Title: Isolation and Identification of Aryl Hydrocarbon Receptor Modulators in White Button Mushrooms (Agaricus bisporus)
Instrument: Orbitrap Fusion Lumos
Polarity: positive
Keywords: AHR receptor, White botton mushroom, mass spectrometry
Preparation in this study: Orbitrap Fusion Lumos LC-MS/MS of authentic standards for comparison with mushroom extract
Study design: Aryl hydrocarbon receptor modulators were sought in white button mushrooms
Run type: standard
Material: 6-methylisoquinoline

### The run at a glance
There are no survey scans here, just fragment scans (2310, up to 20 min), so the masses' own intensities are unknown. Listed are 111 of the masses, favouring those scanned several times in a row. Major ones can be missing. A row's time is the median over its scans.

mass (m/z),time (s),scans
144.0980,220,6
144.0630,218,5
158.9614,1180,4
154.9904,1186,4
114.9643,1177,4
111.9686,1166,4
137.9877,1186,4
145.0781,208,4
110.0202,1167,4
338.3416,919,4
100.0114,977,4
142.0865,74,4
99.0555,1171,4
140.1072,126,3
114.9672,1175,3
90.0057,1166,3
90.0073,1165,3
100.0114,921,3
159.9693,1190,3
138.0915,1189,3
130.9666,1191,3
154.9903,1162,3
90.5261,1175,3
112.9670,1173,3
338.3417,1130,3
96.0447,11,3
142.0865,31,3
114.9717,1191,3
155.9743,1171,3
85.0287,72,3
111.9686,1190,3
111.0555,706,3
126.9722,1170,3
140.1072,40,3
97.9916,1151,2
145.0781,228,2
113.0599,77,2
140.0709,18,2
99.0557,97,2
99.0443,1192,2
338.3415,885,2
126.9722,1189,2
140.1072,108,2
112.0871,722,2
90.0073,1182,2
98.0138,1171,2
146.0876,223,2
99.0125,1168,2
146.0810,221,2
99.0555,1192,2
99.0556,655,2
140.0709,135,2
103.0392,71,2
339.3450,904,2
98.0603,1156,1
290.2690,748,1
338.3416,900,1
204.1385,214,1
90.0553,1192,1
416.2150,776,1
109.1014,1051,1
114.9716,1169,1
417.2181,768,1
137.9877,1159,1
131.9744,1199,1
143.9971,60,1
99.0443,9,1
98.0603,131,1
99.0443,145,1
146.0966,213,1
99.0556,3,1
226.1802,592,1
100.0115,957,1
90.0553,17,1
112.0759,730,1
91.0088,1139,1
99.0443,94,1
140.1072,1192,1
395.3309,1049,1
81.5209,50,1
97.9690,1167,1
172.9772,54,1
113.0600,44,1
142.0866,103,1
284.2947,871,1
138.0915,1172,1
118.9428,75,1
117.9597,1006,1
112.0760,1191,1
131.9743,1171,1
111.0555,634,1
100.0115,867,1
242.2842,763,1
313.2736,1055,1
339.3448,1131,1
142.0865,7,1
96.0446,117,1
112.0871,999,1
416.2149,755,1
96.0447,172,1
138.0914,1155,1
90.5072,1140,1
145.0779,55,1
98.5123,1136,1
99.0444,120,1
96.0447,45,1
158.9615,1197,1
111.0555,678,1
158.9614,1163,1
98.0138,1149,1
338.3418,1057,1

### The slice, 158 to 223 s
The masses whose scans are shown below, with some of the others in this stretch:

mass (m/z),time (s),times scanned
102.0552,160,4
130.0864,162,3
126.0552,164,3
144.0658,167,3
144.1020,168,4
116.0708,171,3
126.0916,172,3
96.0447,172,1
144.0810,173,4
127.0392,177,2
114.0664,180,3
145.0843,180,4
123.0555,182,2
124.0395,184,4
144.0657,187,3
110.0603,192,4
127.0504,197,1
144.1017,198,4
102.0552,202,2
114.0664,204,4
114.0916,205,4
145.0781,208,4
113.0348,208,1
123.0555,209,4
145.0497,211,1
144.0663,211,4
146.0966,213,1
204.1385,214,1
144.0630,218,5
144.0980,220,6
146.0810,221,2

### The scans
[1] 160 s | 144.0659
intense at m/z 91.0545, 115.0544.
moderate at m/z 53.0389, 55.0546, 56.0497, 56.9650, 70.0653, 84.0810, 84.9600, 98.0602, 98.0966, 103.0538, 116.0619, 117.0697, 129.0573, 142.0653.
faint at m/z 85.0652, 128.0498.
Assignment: Tentative composition C6H10NO3+.

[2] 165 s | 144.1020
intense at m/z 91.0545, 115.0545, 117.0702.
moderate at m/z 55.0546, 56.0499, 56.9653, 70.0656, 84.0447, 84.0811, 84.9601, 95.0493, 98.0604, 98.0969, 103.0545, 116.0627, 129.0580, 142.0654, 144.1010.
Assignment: Ion formula C7H14NO2+; adduct and structure open.

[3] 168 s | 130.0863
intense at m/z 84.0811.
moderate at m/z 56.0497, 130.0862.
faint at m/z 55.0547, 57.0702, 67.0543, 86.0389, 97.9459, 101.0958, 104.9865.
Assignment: C6H12NO2+; most likely C6H11NO2 as [M+H]+. No structure assigned. Likely class: Carboxylic acids and derivatives.
Peaks:
130.0862 C6H12NO2+ (precursor)
84.0811 C5H10N+ loss of CH2O2
56.0497 C3H6N+ loss of C3H6O2
Ranked candidates for C6H11NO2 [M+H]+:
Pipecolic acid, O=C(O)C1CCCCN1: 0.18
cycloleucine, NC1(C(=O)O)CCCC1: 0.04
N-Methyl-L-proline, CN1CCCC1C(=O)O: 0.04
something else: 0.74

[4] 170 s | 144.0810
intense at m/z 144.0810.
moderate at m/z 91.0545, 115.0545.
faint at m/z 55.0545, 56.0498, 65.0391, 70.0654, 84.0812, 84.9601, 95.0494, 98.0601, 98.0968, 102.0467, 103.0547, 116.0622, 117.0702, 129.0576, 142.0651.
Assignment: Ion formula C10H10N+; adduct and structure open.
Peaks:
144.0810 C10H10N+ (precursor)
129.0576 C9H7N+•
117.0702 C9H9+ loss of HCN
115.0545 C9H7+ loss of CH3N
103.0547 C8H7+ loss of C2H3N
91.0545 C7H7+ loss of C3H3N
65.0391 C5H5+ loss of C5H5N
56.0498 C3H6N+ loss of C7H4
55.0545 C4H7+ loss of C6H3N

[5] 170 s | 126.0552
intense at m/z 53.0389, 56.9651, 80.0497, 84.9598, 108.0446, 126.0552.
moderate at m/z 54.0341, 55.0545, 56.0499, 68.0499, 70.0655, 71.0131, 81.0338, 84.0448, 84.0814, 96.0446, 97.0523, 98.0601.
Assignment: C6H8NO2+; most likely C6H7NO2 as [M+H]+. No structure assigned.
Peaks:
126.0552 C6H8NO2+ (precursor)
108.0446 C6H6NO+ loss of H2O
98.0601 C5H8NO+ loss of CO
96.0446 C5H6NO+ loss of CH2O
84.0448 C4H6NO+ loss of C2H2O
81.0338 C5H5O+ loss of CH3NO
80.0497 C5H6N+ loss of CH2O2
71.0131 C3H3O2+ loss of C3H5N
70.0655 C4H8N+ loss of C2O2
68.0499 C4H6N+ loss of C2H2O2
56.0499 C3H6N+ loss of C3H2O2
55.0545 C4H7+ loss of C2HNO2
54.0341 C3H4N+ loss of C3H4O2
53.0389 C4H5+ loss of C2H3NO2
Ranked candidates for C6H7NO2 [M+H]+:
2-methyl-4H-1,4-oxazepin-5-one, CC1=CNC(=O)C=CO1: 0.05
5-hydroxy-2-methyl-3H-pyridin-4-one, CC1=NC=C(O)C(=O)C1: 0.04
5-hydroxy-6-methyl-3H-pyridin-4-one, CC1=C(O)C(=O)CC=N1: 0.03
something else: 0.88

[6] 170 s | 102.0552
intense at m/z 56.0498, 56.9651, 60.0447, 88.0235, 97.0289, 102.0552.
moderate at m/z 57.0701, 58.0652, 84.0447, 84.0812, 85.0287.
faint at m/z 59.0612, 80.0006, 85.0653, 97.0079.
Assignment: Ion formula C4H8NO2+; adduct and structure open.

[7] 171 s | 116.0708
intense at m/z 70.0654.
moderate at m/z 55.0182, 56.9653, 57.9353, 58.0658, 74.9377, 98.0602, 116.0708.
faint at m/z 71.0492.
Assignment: C5H10NO2+; most likely C5H9NO2 as [M+H]+. No structure assigned.
Peaks:
116.0708 C5H10NO2+ (precursor)
98.0602 C5H8NO+ loss of H2O
71.0492 C4H7O+ loss of CH3NO
70.0654 C4H8N+ loss of CH2O2
58.0658 C3H8N+ loss of C2H2O2
55.0182 C3H3O+ loss of C2H7NO
Ranked candidates for C5H9NO2 [M+H]+:
Proline, O=C(O)C1CCCN1: 0.23
4-iminopentanoic acid, CC(=N)CCC(=O)O: 0.06
something else: 0.71

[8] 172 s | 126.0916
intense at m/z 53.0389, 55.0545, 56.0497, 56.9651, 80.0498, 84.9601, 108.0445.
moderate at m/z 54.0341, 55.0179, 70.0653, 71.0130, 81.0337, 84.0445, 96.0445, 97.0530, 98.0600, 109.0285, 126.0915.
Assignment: Ion formula C7H12NO+; adduct and structure open.
Peaks:
126.0915 C7H12NO+ (precursor)
98.0600 C5H8NO+ loss of C2H4
96.0445 C5H6NO+ loss of C2H6
84.0445 C4H6NO+ loss of C3H6
81.0337 C5H5O+ loss of C2H7N
80.0498 C5H6N+ loss of C2H6O
70.0653 C4H8N+ loss of C3H4O
56.0497 C3H6N+ loss of C4H6O
55.0545 C4H7+ loss of C3H5NO
55.0179 C3H3O+ loss of C4H9N
54.0341 C3H4N+ loss of C4H8O
53.0389 C4H5+ loss of C3H7NO

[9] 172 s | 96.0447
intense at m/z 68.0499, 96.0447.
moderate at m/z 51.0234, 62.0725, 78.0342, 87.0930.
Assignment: Ion formula C5H6NO+; adduct and structure open. Possibly formed in the source.
Peaks:
96.0447 C5H6NO+ (precursor)
78.0342 C5H4N+ loss of H2O
68.0499 C4H6N+ loss of CO
51.0234 C4H3+ loss of CH3NO

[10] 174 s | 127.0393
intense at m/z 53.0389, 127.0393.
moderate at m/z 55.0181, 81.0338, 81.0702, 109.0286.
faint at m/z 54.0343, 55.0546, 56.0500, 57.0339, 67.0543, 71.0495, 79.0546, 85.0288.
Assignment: Ion formula C6H7O3+; adduct and structure open. Likely class: Pyrans.
Peaks:
127.0393 C6H7O3+ (precursor)
109.0286 C6H5O2+ loss of H2O
85.0288 C4H5O2+ loss of C2H2O
81.0338 C5H5O+ loss of CH2O2
71.0495 C4H7O+ loss of C2O2
57.0339 C3H5O+ loss of C3H2O2
55.0546 C4H7+ loss of C2O3
55.0181 C3H3O+ loss of C3H4O2
53.0389 C4H5+ loss of C2H2O3

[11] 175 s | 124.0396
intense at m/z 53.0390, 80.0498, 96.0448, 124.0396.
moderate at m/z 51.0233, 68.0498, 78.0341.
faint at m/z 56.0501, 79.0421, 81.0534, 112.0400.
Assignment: nicotinic acid, C6H5NO2, [M+H]+, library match (level 2). SMILES O=C(O)c1cccnc1 Ambiguous: Isonicotinic acid (O=C(O)c1ccncc1) fits too. Compound class: Organoheterocyclic compounds / Pyridines and derivatives.
Peaks:
124.0396 C6H6NO2+ (precursor)
96.0448 C5H6NO+ loss of CO
80.0498 C5H6N+ loss of CO2
78.0341 C5H4N+ loss of CH2O2
68.0498 C4H6N+ loss of C2O2
53.0390 C4H5+ loss of C2HNO2

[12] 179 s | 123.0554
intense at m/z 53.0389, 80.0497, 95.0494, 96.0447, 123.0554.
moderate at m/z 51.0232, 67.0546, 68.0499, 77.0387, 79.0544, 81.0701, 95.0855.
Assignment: Likely Nicotinamide, NC(=O)c1cccnc1 (C6H6N2O, [M+H]+). Likely class: Pyridines and derivatives.
Peaks:
123.0554 C6H7N2O+ (precursor)
96.0447 C5H6NO+ loss of HCN
80.0497 C5H6N+ loss of HNCO
68.0499 C4H6N+ loss of C2HNO
67.0546 C5H7+ loss of CN2O
53.0389 C4H5+ loss of C2H2N2O
51.0232 C4H3+ loss of C2H4N2O
Ranked candidates for C6H6N2O [M+H]+:
Nicotinamide, NC(=O)c1cccnc1: 0.82
something else: 0.18

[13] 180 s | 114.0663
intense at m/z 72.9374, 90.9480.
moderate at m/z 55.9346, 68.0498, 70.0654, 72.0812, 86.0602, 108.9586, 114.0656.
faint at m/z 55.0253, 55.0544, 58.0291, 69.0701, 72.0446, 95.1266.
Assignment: Tentative composition C4H8N3O+. Some main peaks are unassigned, so the spectrum may be mixed.

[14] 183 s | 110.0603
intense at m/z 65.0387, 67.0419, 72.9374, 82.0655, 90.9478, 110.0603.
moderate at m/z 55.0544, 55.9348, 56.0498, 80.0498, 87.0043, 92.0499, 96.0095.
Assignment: Tentative composition C6H8NO+.

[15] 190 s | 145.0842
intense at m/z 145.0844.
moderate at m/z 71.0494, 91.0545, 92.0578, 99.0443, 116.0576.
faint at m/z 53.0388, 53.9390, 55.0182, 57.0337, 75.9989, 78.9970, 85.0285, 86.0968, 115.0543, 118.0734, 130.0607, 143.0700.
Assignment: Ion formula C10H10N+; adduct and structure open. What was isolated is the M+1 isotope of that ion.

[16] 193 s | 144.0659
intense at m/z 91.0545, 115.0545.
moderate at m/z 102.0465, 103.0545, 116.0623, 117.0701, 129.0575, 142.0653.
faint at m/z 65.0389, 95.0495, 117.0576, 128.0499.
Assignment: Tentative composition C6H10NO3+.

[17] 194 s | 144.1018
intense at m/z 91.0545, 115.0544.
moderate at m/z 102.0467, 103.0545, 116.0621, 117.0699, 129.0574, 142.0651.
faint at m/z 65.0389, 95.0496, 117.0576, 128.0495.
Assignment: Ion formula C7H14NO2+; adduct and structure open.

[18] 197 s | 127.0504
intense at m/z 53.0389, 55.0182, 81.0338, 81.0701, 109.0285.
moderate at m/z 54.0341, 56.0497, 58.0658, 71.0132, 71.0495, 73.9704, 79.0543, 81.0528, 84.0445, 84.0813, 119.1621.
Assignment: Ion formula C5H7N2O2+; adduct and structure open.
Peaks:
84.0445 C4H6NO+ loss of HNCO
71.0495 C4H7O+ loss of CN2O
71.0132 C3H3O2+ loss of C2H4N2
56.0497 C3H6N+ loss of C2HNO2
55.0182 C3H3O+ loss of C2H4N2O
54.0341 C3H4N+ loss of C2H3NO2
53.0389 C4H5+ loss of CH2N2O2

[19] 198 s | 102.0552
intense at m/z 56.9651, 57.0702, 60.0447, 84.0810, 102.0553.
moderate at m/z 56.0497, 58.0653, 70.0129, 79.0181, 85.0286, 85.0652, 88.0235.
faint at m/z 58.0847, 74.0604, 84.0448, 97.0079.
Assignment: Ion formula C4H8NO2+; adduct and structure open. Some main peaks are unassigned, so the spectrum may be mixed.

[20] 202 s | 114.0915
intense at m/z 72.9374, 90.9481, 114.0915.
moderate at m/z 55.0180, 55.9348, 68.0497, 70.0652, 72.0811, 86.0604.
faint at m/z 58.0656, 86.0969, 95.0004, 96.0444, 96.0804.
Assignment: C6H12NO+; most likely C6H11NO as [M+H]+. No structure assigned. Some main peaks are unassigned, so the spectrum may be mixed.

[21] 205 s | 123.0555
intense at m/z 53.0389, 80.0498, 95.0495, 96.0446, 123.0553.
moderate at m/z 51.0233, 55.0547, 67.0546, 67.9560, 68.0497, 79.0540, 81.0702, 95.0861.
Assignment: Likely Nicotinamide, NC(=O)c1cccnc1 (C6H6N2O, [M+H]+). Likely class: Pyridines and derivatives.
Peaks:
123.0553 C6H7N2O+ (precursor)
96.0446 C5H6NO+ loss of HCN
80.0498 C5H6N+ loss of HNCO
68.0497 C4H6N+ loss of C2HNO
67.0546 C5H7+ loss of CN2O
55.0547 C4H7+ loss of C2N2O
53.0389 C4H5+ loss of C2H2N2O
51.0233 C4H3+ loss of C2H4N2O
Ranked candidates for C6H6N2O [M+H]+:
Nicotinamide, NC(=O)c1cccnc1: 0.82
something else: 0.18

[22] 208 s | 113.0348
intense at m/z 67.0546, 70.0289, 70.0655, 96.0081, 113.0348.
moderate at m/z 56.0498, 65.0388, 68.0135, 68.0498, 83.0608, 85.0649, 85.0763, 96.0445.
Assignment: C4H5N2O2+; most likely C4H4N2O2 as [M+H]+. No structure assigned.
Peaks:
113.0348 C4H5N2O2+ (precursor)
96.0081 C4H2NO2+ loss of NH3
70.0289 C3H4NO+ loss of HNCO
68.0135 C3H2NO+ loss of CH3NO
Ranked candidates for C4H4N2O2 [M+H]+:
Uracil, O=c1cc[nH]c(=O)[nH]1: 0.37
something else: 0.63

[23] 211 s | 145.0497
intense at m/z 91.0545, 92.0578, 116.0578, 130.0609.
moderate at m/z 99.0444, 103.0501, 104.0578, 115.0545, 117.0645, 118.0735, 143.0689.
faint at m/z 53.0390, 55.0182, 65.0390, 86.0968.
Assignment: Tentative composition C6H9O4+. This ion alone may not settle the call.

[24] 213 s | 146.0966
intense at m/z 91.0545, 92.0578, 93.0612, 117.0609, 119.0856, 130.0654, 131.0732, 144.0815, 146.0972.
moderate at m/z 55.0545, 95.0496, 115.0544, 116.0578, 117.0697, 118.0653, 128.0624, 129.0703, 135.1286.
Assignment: Mass differences fit NH3 to 129.0703, HCN to 119.0856. Formula candidates: C10H12N+ 0.96. Assuming C10H12N+: assigned product ions: 130.0654 C9H8N+, 129.0703 C10H9+, 119.0856 C9H11+, 117.0697 C9H9+, 115.0544 C9H7+, 91.0545 C7H7+, 55.0545 C4H7+.

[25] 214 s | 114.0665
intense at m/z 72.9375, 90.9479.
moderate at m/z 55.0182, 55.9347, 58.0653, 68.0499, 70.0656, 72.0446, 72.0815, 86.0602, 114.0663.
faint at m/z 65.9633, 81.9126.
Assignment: Tentative composition C4H8N3O+. A better scan would help confirm this. Some main peaks are unassigned, so the spectrum may be mixed.

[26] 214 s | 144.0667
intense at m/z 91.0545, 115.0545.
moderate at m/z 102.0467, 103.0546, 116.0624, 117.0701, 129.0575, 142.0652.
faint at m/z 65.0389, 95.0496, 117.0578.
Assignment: By mass alone: 115.0545 C9H7+, 103.0546 C8H7+, 91.0545 C7H7+.

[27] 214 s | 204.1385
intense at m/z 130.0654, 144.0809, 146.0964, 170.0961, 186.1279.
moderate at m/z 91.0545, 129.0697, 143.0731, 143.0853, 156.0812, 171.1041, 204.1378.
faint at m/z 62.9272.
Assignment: Ion formula C13H18NO+; adduct and structure open.
Peaks:
204.1378 C13H18NO+ (precursor)
186.1279 C13H16N+ loss of H2O
171.1041 C12H13N+•
170.0961 C12H12N+
156.0812 C11H10N+
146.0964 C10H12N+ loss of C3H6O
144.0809 C10H10N+ loss of C3H8O
143.0853 C11H11+ loss of C2H7NO
130.0654 C9H8N+ loss of C4H10O
129.0697 C10H9+ loss of C3H9NO
91.0545 C7H7+

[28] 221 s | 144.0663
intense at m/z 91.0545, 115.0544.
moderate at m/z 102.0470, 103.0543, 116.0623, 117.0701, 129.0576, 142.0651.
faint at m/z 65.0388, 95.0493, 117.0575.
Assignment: Tentative composition C6H10NO3+.

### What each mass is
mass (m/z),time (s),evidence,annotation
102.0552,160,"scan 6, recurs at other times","probably C4H8NO2+ (perhaps background, or a peak's tail)"
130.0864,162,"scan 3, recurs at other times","probably C6H11NO2 [M+H]+ (perhaps background, or a peak's tail)"
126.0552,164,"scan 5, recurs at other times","probably C6H7NO2 [M+H]+ (perhaps background, or a peak's tail)"
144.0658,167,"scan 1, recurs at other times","tentatively C6H10NO3+ (perhaps background, or a peak's tail)"
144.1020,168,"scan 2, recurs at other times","probably C7H14NO2+ (perhaps background, or a peak's tail)"
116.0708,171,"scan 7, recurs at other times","probably C5H9NO2 [M+H]+ (perhaps background, or a peak's tail)"
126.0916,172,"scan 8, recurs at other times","C7H12NO+ (perhaps background, or a peak's tail)"
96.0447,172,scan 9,C5H6NO+
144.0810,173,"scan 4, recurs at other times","C10H10N+ (perhaps background, or a peak's tail)"
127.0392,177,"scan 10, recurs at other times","C6H7O3+ (perhaps background, or a peak's tail)"
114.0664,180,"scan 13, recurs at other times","tentatively C4H8N3O+ (the spectrum may be mixed) (perhaps background, or a peak's tail)"
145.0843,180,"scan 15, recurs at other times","perhaps an isotope peak of C10H10N+ (perhaps background, or a peak's tail)"
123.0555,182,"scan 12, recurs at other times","likely Nicotinamide, C6H6N2O [M+H]+ (perhaps background, or a peak's tail)"
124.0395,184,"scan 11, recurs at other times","putatively nicotinic acid or an isomer, C6H5NO2 [M+H]+ (perhaps background, or a peak's tail)"
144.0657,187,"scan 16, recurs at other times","tentatively C6H10NO3+ (perhaps background, or a peak's tail)"
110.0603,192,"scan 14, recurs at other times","tentatively C6H8NO+ (perhaps background, or a peak's tail)"
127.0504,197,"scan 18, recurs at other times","C5H7N2O2+ (perhaps background, or a peak's tail)"
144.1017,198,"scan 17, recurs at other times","probably C7H14NO2+ (perhaps background, or a peak's tail)"
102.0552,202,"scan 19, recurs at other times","probably C4H8NO2+ (the spectrum may be mixed) (perhaps background, or a peak's tail)"
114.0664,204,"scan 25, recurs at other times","tentatively C4H8N3O+ (the spectrum may be mixed) (perhaps background, or a peak's tail)"
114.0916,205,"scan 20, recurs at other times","probably C6H11NO [M+H]+ (the spectrum may be mixed) (perhaps background, or a peak's tail)"
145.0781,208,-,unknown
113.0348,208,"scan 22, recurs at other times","probably C4H4N2O2 [M+H]+ (perhaps background, or a peak's tail)"
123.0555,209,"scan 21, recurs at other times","likely Nicotinamide, C6H6N2O [M+H]+ (perhaps background, or a peak's tail)"
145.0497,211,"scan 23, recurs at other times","tentatively C6H9O4+ (perhaps background, or a peak's tail)"
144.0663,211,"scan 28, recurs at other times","tentatively C6H10NO3+ (perhaps background, or a peak's tail)"
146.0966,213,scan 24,unknown
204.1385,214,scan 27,C13H18NO+
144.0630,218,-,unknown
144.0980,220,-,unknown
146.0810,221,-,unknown